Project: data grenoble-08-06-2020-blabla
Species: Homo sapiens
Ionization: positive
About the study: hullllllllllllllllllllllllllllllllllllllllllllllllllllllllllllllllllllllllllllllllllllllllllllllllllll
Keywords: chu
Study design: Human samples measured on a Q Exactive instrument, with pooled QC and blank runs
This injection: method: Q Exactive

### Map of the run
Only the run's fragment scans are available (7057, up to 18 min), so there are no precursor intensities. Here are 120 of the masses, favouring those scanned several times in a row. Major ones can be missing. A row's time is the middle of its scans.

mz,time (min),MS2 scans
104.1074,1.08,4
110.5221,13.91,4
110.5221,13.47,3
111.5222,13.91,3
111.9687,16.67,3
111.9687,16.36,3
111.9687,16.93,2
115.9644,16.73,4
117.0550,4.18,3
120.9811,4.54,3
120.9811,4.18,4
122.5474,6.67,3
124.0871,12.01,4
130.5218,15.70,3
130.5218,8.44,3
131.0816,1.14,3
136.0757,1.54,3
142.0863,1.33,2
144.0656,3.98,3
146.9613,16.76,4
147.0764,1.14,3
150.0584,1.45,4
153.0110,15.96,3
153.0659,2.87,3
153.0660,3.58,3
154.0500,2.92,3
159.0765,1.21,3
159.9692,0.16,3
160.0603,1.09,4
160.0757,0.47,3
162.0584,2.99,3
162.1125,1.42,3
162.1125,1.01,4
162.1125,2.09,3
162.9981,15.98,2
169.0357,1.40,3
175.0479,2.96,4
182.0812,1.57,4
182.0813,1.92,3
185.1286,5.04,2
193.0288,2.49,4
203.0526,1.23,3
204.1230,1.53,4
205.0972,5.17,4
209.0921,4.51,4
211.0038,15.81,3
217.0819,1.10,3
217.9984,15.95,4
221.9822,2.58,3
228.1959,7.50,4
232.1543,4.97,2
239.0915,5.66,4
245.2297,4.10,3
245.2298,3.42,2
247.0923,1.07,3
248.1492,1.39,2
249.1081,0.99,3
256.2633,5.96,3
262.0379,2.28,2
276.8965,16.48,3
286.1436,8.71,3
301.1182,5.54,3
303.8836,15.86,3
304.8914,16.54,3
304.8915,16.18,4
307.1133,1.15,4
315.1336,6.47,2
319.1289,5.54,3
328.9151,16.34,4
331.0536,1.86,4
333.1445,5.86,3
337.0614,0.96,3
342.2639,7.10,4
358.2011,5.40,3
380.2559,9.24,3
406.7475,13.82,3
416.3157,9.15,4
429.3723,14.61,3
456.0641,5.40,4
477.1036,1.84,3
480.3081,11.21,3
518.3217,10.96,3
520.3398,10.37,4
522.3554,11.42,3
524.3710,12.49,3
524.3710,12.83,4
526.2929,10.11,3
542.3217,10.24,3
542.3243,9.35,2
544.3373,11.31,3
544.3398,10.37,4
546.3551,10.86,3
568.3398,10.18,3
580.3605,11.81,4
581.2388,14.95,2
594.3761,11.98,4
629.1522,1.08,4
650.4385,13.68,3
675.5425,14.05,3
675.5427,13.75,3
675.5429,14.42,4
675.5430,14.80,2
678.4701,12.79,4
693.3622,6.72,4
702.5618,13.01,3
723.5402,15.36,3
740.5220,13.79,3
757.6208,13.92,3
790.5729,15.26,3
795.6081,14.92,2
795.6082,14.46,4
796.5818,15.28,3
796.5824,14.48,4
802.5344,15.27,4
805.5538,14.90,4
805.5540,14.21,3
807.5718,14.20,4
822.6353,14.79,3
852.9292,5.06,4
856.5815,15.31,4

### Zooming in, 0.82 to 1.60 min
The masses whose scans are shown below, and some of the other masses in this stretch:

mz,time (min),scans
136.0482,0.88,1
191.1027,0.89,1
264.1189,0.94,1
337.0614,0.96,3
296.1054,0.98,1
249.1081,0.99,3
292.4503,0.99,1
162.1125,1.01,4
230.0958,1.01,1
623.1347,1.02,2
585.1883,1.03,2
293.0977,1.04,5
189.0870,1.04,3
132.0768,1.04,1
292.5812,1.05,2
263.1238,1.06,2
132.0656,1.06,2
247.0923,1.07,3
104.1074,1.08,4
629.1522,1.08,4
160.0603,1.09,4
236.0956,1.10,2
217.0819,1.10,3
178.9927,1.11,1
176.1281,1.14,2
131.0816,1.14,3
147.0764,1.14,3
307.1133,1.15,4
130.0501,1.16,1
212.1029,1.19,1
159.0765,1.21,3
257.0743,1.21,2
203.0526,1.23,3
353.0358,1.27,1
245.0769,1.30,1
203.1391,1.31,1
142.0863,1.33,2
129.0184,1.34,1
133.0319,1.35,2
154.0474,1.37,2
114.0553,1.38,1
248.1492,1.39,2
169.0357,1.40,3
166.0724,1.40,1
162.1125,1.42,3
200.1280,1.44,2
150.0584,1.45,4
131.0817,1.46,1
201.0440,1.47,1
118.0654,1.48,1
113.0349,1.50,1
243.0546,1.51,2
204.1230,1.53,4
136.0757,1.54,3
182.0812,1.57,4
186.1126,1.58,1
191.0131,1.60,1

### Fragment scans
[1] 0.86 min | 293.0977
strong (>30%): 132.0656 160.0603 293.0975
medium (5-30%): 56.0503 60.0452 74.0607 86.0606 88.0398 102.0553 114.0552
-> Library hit: EDTA; C10H16N2O8; [M+H]+; O=C(O)CN(CCN(CC(=O)O)CC(=O)O)CC(=O)O.
Fragment ions:
- 56.0503 C3H6N+
- 60.0452 C2H6NO+
- 74.0607 C3H8NO+
- 86.0606 C4H8NO+
- 88.0398 C3H6NO2+
- 102.0553 C4H8NO2+
- 114.0552 C5H8NO2+
- 132.0656 C5H10NO3+
- 160.0603 C6H10NO4+
- 293.0975 precursor

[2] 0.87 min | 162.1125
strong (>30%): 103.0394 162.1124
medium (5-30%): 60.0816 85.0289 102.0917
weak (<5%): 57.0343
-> Ion formula C7H16NO3+; adduct and structure open. (p = 1.00).
Fragment ions:
- 60.0816 C3H10N+
- 85.0289 C4H5O2+
- 102.0917 C5H12NO+
- 103.0394 C4H7O3+
- 162.1124 precursor

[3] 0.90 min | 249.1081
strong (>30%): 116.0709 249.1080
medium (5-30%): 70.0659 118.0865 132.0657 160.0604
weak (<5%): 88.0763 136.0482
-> Ion C9H17N2O6+, likely [M+H]+ of C9H16N2O6; structure open. (p = 0.99). Likely class: Carboxylic acids and derivatives.
Ranked candidates for C9H16N2O6 [M+H]+:
- 2-[2-[bis(carboxymethyl)amino]ethyl-methylamino]acetic acid, CN(CCN(CC(=O)O)CC(=O)O)CC(=O)O, p=0.49
- CC(NCCN(CC(=O)O)CC(=O)O)C(=O)O (in silico), p=0.06
- something else, p=0.45
Fragment ions:
- 70.0659 C4H8N+
- 116.0709 C5H10NO2+
- 118.0865 C5H12NO2+
- 132.0657 C5H10NO3+
- 160.0604 C6H10NO4+
- 249.1080 precursor

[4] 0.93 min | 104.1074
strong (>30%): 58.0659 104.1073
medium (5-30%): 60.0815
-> Ion formula C5H14NO+; adduct and structure open. (p = 1.00). Likely class: Organonitrogen compounds.
Fragment ions:
- 58.0659 C3H8N+
- 60.0815 C3H10N+
- 104.1073 precursor

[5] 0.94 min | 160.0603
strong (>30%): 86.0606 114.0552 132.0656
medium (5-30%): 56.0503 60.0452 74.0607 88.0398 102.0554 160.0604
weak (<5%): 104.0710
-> Ion formula C6H10NO4+; adduct and structure open. (p = 1.00). Likely class: Carboxylic acids and derivatives. May be an in-source fragment.
Fragment ions:
- 56.0503 C3H6N+
- 60.0452 C2H6NO+
- 74.0607 C3H8NO+
- 86.0606 C4H8NO+
- 88.0398 C3H6NO2+
- 102.0554 C4H8NO2+
- 114.0552 C5H8NO2+
- 132.0656 C5H10NO3+
- 160.0604 precursor

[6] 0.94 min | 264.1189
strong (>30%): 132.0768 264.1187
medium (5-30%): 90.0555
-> [M+H]+ of C9H17N3O6; best candidate, uncertain: Creatine riboside, CN(CC(=O)O)C(N)=NC1OC(CO)C(O)C1O. (p = 0.50). Likely class: Carboxylic acids and derivatives.
Ranked candidates for C9H17N3O6 [M+H]+:
- Creatine riboside, CN(CC(=O)O)C(N)=NC1OC(CO)C(O)C1O, p=0.50
- CN(CC(=O)OC1OCC(O)C(O)C1O)C(=N)N (in silico), p=0.03
- something else, p=0.47
Fragment ions:
- 90.0555 C3H8NO2+
- 132.0768 C4H10N3O2+
- 264.1187 precursor

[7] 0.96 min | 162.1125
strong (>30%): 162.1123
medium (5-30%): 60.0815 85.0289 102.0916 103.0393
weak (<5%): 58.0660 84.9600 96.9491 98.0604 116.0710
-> Ion formula C7H16NO3+; adduct and structure open. (p = 1.00).
Fragment ions:
- 60.0815 C3H10N+
- 85.0289 C4H5O2+
- 98.0604 C5H8NO+
- 102.0916 C5H12NO+
- 103.0393 C4H7O3+
- 116.0710 C5H10NO2+
- 162.1123 precursor

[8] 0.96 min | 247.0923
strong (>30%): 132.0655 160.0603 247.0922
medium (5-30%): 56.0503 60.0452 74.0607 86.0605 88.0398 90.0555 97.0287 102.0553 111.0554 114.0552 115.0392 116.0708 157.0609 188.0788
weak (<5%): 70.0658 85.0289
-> Ion formula C9H15N2O6+; adduct and structure open. (p = 1.00). Likely class: Carboxylic acids and derivatives.
Ranked candidates:
- O=C(O)CN(CO)CCN(CC(=O)O)CC(=O)O as [M+H-H2O]+, p=0.17
- C=[N+](CCN(CC(=O)O)CC(=O)O)CC(=O)O as [M]+, p=0.06
- something else, p=0.77
Fragment ions:
- 56.0503 C3H6N+
- 60.0452 C2H6NO+
- 70.0658 C4H8N+
- 74.0607 C3H8NO+
- 85.0289 C4H5O2+
- 86.0605 C4H8NO+
- 88.0398 C3H6NO2+
- 90.0555 C3H8NO2+
- 97.0287 C5H5O2+
- 102.0553 C4H8NO2+
- 111.0554 C5H7N2O+
- 114.0552 C5H8NO2+
- 115.0392 C5H7O3+
- 116.0708 C5H10NO2+
- 132.0655 C5H10NO3+
- 157.0609 C6H9N2O3+
- 160.0603 C6H10NO4+
- 247.0922 precursor

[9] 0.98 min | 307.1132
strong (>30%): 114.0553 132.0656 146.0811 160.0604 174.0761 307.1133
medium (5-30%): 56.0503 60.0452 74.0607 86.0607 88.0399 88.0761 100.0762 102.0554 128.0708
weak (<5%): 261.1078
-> Ion C11H19N2O8+, likely [M+H]+ of C11H18N2O8; structure open. (p = 0.99). Likely class: Carboxylic acids and derivatives.
Ranked candidates for C11H18N2O8 [M+H]+:
- CC(C(=O)O)N(CCN(CC(=O)O)CC(=O)O)CC(=O)O, p=0.14
- COC(=O)CN(CCN(CC(=O)O)CC(=O)O)CC(=O)O (in silico), p=0.04
- CC(CN(CC(=O)O)CC(=O)O)N(CC(=O)O)CC(=O)O, p=0.03
- something else, p=0.79
Fragment ions:
- 56.0503 C3H6N+
- 60.0452 C2H6NO+
- 74.0607 C3H8NO+
- 86.0607 C4H8NO+
- 88.0399 C3H6NO2+
- 88.0761 C4H10NO+
- 100.0762 C5H10NO+
- 102.0554 C4H8NO2+
- 114.0553 C5H8NO2+
- 128.0708 C6H10NO2+
- 132.0656 C5H10NO3+
- 146.0811 C6H12NO3+
- 160.0604 C6H10NO4+
- 174.0761 C7H12NO4+
- 307.1133 precursor

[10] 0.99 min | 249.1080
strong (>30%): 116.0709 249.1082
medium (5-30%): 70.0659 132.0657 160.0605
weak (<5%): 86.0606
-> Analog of EDTA (O=C(O)CN(CCN(CC(=O)O)CC(=O)O)CC(=O)O); mass difference -43.9898, -CO2. Likely C9H16N2O6, observed as [M+H]+. The scaffold is a hypothesis.
Fragment ions:
- 70.0659 C4H8N+
- 86.0606 C4H8NO+
- 116.0709 C5H10NO2+
- 132.0657 C5H10NO3+
- 160.0605 C6H10NO4+
- 249.1082 precursor

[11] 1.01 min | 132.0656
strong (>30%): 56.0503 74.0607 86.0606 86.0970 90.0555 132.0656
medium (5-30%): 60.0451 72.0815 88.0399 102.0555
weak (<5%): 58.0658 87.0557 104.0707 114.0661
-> Ion C5H10NO3+, likely [M+H]+ of C5H9NO3; structure open. (p = 0.96). Likely class: Carboxylic acids and derivatives.
Ranked candidates for C5H9NO3 [M+H]+:
- N-acetylalanine, CC(=O)NC(C)C(=O)O, p=0.25
- something else, p=0.75
Fragment ions:
- 56.0503 C3H6N+
- 60.0451 C2H6NO+
- 74.0607 C3H8NO+
- 86.0606 C4H8NO+
- 88.0399 C3H6NO2+
- 90.0555 C3H8NO2+
- 102.0555 C4H8NO2+
- 132.0656 precursor

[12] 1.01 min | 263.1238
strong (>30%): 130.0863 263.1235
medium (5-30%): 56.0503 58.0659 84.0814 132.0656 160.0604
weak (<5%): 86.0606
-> Ion C10H19N2O6+, likely [M+H]+ of C10H18N2O6; structure open. (p = 1.00).
Ranked candidates for C10H18N2O6 [M+H]+:
- 2-[2-[bis(carboxymethyl)amino]ethyl-ethylamino]acetic acid, CCN(CCN(CC(=O)O)CC(=O)O)CC(=O)O (in silico), p=0.21
- something else, p=0.79
Fragment ions:
- 56.0503 C3H6N+
- 58.0659 C3H8N+
- 84.0814 C5H10N+
- 130.0863 C6H12NO2+
- 132.0656 C5H10NO3+
- 160.0604 C6H10NO4+
- 263.1235 precursor

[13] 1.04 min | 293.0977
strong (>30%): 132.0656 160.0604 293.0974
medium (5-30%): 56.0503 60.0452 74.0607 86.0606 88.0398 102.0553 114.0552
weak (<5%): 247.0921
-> EDTA, C10H16N2O8, [M+H]+, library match (level 2). SMILES O=C(O)CN(CCN(CC(=O)O)CC(=O)O)CC(=O)O. Belongs to Organic acids and derivatives > Carboxylic acids and derivatives.
Fragment ions:
- 56.0503 C3H6N+
- 60.0452 C2H6NO+
- 74.0607 C3H8NO+
- 86.0606 C4H8NO+
- 88.0398 C3H6NO2+
- 102.0553 C4H8NO2+
- 114.0552 C5H8NO2+
- 132.0656 C5H10NO3+
- 160.0604 C6H10NO4+
- 293.0974 precursor

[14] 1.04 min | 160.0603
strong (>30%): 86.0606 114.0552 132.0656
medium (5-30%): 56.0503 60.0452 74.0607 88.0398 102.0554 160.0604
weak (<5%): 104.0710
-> Ion formula C6H10NO4+; adduct and structure open. (p = 1.00). Likely class: Carboxylic acids and derivatives. May be an in-source fragment.
Fragment ions:
- 56.0503 C3H6N+
- 60.0452 C2H6NO+
- 74.0607 C3H8NO+
- 86.0606 C4H8NO+
- 88.0398 C3H6NO2+
- 102.0554 C4H8NO2+
- 104.0710 C4H10NO2+
- 114.0552 C5H8NO2+
- 132.0656 C5H10NO3+
- 160.0604 precursor

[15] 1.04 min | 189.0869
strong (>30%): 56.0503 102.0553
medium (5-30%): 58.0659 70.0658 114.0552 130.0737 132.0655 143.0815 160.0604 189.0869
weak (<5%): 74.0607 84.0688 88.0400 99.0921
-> Ion formula C7H13N2O4+; adduct and structure open. (p = 1.00). Likely class: Carboxylic acids and derivatives. May be an in-source fragment.
Fragment ions:
- 56.0503 C3H6N+
- 58.0659 C3H8N+
- 70.0658 C4H8N+
- 102.0553 C4H8NO2+
- 114.0552 C5H8NO2+
- 132.0655 C5H10NO3+
- 143.0815 C6H11N2O2+
- 160.0604 C6H10NO4+
- 189.0869 precursor

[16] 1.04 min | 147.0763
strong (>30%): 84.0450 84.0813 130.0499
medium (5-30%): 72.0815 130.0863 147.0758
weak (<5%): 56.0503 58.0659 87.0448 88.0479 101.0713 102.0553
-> Level 2: Glutamine | C5H10N2O3 | [M+H]+ | OC(=N)CCC(N)C(=O)O. Class: Organic acids and derivatives / Carboxylic acids and derivatives.
Fragment ions:
- 56.0503 C3H6N+
- 84.0450 C4H6NO+
- 101.0713 C4H9N2O+
- 102.0553 C4H8NO2+
- 130.0499 C5H8NO3+
- 147.0758 precursor

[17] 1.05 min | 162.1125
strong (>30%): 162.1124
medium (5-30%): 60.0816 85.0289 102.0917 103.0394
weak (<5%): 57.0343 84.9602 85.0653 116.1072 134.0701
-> Ion formula C7H16NO3+; adduct and structure open. (p = 1.00).
Fragment ions:
- 60.0816 C3H10N+
- 85.0289 C4H5O2+
- 85.0653 C5H9O+
- 102.0917 C5H12NO+
- 103.0394 C4H7O3+
- 162.1124 precursor

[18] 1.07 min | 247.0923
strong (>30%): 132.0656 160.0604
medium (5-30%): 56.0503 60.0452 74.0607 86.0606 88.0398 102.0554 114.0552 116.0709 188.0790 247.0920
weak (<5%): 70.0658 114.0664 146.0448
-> Ion formula C9H15N2O6+; adduct and structure open. (p = 1.00).
Ranked candidates:
- O=C(O)CN(CO)CCN(CC(=O)O)CC(=O)O as [M+H-H2O]+, p=0.17
- C=[N+](CCN(CC(=O)O)CC(=O)O)CC(=O)O as [M]+, p=0.06
- something else, p=0.77
Fragment ions:
- 56.0503 C3H6N+
- 60.0452 C2H6NO+
- 74.0607 C3H8NO+
- 86.0606 C4H8NO+
- 88.0398 C3H6NO2+
- 102.0554 C4H8NO2+
- 114.0552 C5H8NO2+
- 116.0709 C5H10NO2+
- 132.0656 C5H10NO3+
- 160.0604 C6H10NO4+
- 247.0920 precursor

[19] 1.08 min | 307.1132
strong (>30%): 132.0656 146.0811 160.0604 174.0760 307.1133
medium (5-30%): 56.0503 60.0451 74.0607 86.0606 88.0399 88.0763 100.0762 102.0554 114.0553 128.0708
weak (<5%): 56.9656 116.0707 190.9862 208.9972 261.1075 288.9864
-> Ion C11H19N2O8+, likely [M+H]+ of C11H18N2O8; structure open. (p = 0.99). Likely class: Carboxylic acids and derivatives.
Ranked candidates for C11H18N2O8 [M+H]+:
- CC(C(=O)O)N(CCN(CC(=O)O)CC(=O)O)CC(=O)O, p=0.14
- COC(=O)CN(CCN(CC(=O)O)CC(=O)O)CC(=O)O (in silico), p=0.04
- CC(CN(CC(=O)O)CC(=O)O)N(CC(=O)O)CC(=O)O, p=0.03
- something else, p=0.79
Fragment ions:
- 56.0503 C3H6N+
- 60.0451 C2H6NO+
- 74.0607 C3H8NO+
- 86.0606 C4H8NO+
- 88.0399 C3H6NO2+
- 88.0763 C4H10NO+
- 100.0762 C5H10NO+
- 102.0554 C4H8NO2+
- 114.0553 C5H8NO2+
- 128.0708 C6H10NO2+
- 132.0656 C5H10NO3+
- 146.0811 C6H12NO3+
- 160.0604 C6H10NO4+
- 174.0760 C7H12NO4+
- 307.1133 precursor

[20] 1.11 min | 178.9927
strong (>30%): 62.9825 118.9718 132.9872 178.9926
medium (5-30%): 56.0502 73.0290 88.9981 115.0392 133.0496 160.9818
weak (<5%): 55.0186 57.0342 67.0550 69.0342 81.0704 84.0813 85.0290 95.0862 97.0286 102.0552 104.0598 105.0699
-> Losses from the precursor: H2O to 160.9818, CH2O2 to 132.9872, C2H4O2 to 118.9718.

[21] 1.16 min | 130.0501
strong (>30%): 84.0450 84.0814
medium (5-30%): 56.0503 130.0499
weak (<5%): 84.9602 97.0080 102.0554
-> Ion formula C5H8NO3+; adduct and structure open.

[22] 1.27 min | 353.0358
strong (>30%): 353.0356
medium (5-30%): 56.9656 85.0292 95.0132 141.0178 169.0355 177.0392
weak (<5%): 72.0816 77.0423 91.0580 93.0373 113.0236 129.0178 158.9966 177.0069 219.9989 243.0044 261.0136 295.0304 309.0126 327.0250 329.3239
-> Low-mass fragments fit 113.0236 C5H5O3+, 95.0132 C5H3O2+, 85.0292 C4H5O2+.

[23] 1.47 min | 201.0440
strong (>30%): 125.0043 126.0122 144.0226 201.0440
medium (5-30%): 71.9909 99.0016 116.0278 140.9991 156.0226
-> [M+H]+ of C6H8N4O2S; best candidate, uncertain: 2-(2-amino-1,3-thiazol-4-yl)-2-methoxyiminoacetamide, CON=C(C(N)=O)c1csc(N)n1. (p = 0.51).
Ranked candidates for C6H8N4O2S [M+H]+:
- 2-(2-amino-1,3-thiazol-4-yl)-2-methoxyiminoacetamide, CON=C(C(N)=O)c1csc(N)n1, p=0.51
- something else, p=0.49
Fragment ions:
- 71.9909 C2H2NS+
- 99.0016 C3H3N2S+
- 116.0278 C3H6N3S+
- 125.0043 C4H3N3S+•
- 126.0122 C4H4N3S+
- 144.0226 C4H6N3OS+
- 156.0226 C5H6N3OS+
- 201.0440 precursor

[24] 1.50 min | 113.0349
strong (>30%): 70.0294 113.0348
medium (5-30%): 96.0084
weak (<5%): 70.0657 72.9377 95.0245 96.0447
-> Likely Uracil, O=c1cc[nH]c(=O)[nH]1 (C4H4N2O2, [M+H]+). (p = 0.82). Likely class: Diazines.
Ranked candidates for C4H4N2O2 [M+H]+:
- Uracil, O=c1cc[nH]c(=O)[nH]1, p=0.82
- something else, p=0.18
Fragment ions:
- 70.0294 C3H4NO+
- 95.0245 C4H3N2O+
- 96.0084 C4H2NO2+
- 113.0348 precursor

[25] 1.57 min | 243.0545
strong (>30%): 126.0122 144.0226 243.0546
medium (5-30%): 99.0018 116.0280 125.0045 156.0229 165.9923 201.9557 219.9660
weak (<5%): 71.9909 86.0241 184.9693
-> [M+H]+ of C8H10N4O3S; best candidate, uncertain: CON=C(C(=O)NCC=O)c1csc(N)n1. (p = 0.59). Likely class: Azoles.
Ranked candidates for C8H10N4O3S [M+H]+:
- CON=C(C(=O)NCC=O)c1csc(N)n1, p=0.59
- something else, p=0.41
Fragment ions:
- 86.0241 C3H4NO2+
- 99.0018 C3H3N2S+
- 116.0280 C3H6N3S+
- 125.0045 C4H3N3S+•
- 126.0122 C4H4N3S+
- 144.0226 C4H6N3OS+
- 156.0229 C5H6N3OS+
- 243.0546 precursor

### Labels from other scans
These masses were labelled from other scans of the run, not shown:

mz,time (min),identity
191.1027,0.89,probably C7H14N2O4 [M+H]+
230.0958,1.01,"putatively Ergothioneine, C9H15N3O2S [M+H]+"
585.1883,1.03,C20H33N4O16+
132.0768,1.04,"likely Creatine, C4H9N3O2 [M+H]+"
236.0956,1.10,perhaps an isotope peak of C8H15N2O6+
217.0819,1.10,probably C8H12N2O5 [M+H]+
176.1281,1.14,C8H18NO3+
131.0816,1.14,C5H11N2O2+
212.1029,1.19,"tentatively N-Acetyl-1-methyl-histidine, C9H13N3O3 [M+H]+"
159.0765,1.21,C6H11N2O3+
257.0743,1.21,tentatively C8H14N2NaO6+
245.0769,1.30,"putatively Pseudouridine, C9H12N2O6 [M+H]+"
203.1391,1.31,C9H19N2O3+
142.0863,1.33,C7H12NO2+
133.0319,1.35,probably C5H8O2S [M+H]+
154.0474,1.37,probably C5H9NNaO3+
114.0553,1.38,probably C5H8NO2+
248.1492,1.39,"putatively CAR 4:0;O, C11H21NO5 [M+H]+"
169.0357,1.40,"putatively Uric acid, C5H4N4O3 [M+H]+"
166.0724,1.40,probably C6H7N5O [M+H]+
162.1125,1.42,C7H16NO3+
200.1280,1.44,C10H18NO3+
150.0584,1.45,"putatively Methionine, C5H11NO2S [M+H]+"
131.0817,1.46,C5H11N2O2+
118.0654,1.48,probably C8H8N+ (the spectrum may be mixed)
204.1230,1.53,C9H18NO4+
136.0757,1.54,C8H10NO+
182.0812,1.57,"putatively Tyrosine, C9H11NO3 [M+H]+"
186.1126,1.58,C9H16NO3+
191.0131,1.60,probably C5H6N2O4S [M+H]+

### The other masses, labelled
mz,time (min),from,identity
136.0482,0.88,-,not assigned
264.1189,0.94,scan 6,"tentatively Creatine riboside, C9H17N3O6 [M+H]+"
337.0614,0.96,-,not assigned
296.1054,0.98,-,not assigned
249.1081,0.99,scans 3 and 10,probably C9H16N2O6 [M+H]+
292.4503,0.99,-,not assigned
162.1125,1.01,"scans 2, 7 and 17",C7H16NO3+
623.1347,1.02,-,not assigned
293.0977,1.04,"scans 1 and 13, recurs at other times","putatively EDTA, C10H16N2O8 [M+H]+, usually a lab contaminant (perhaps background, or a peak's tail)"
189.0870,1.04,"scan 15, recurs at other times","C7H13N2O4+ (perhaps background, or a peak's tail)"
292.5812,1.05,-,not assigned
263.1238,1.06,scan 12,probably C10H18N2O6 [M+H]+
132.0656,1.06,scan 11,probably C5H9NO3 [M+H]+
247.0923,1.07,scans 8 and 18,C9H15N2O6+
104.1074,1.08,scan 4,C5H14NO+
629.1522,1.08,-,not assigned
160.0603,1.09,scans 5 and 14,C6H10NO4+
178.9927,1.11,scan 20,not assigned
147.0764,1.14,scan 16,"putatively Glutamine, C5H10N2O3 [M+H]+"
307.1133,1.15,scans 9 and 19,probably C11H18N2O8 [M+H]+
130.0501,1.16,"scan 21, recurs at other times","probably C5H8NO3+ (perhaps background, or a peak's tail)"
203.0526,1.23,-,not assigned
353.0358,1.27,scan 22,not assigned
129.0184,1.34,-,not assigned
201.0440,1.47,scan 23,"tentatively 2-(2-amino-1,3-thiazol-4-yl)-2-methoxyiminoacetamide, C6H8N4O2S [M+H]+"
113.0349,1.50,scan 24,"likely Uracil, C4H4N2O2 [M+H]+"
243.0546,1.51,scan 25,"tentatively CON=C(C(=O)NCC=O)c1csc(N)n1, C8H10N4O3S [M+H]+"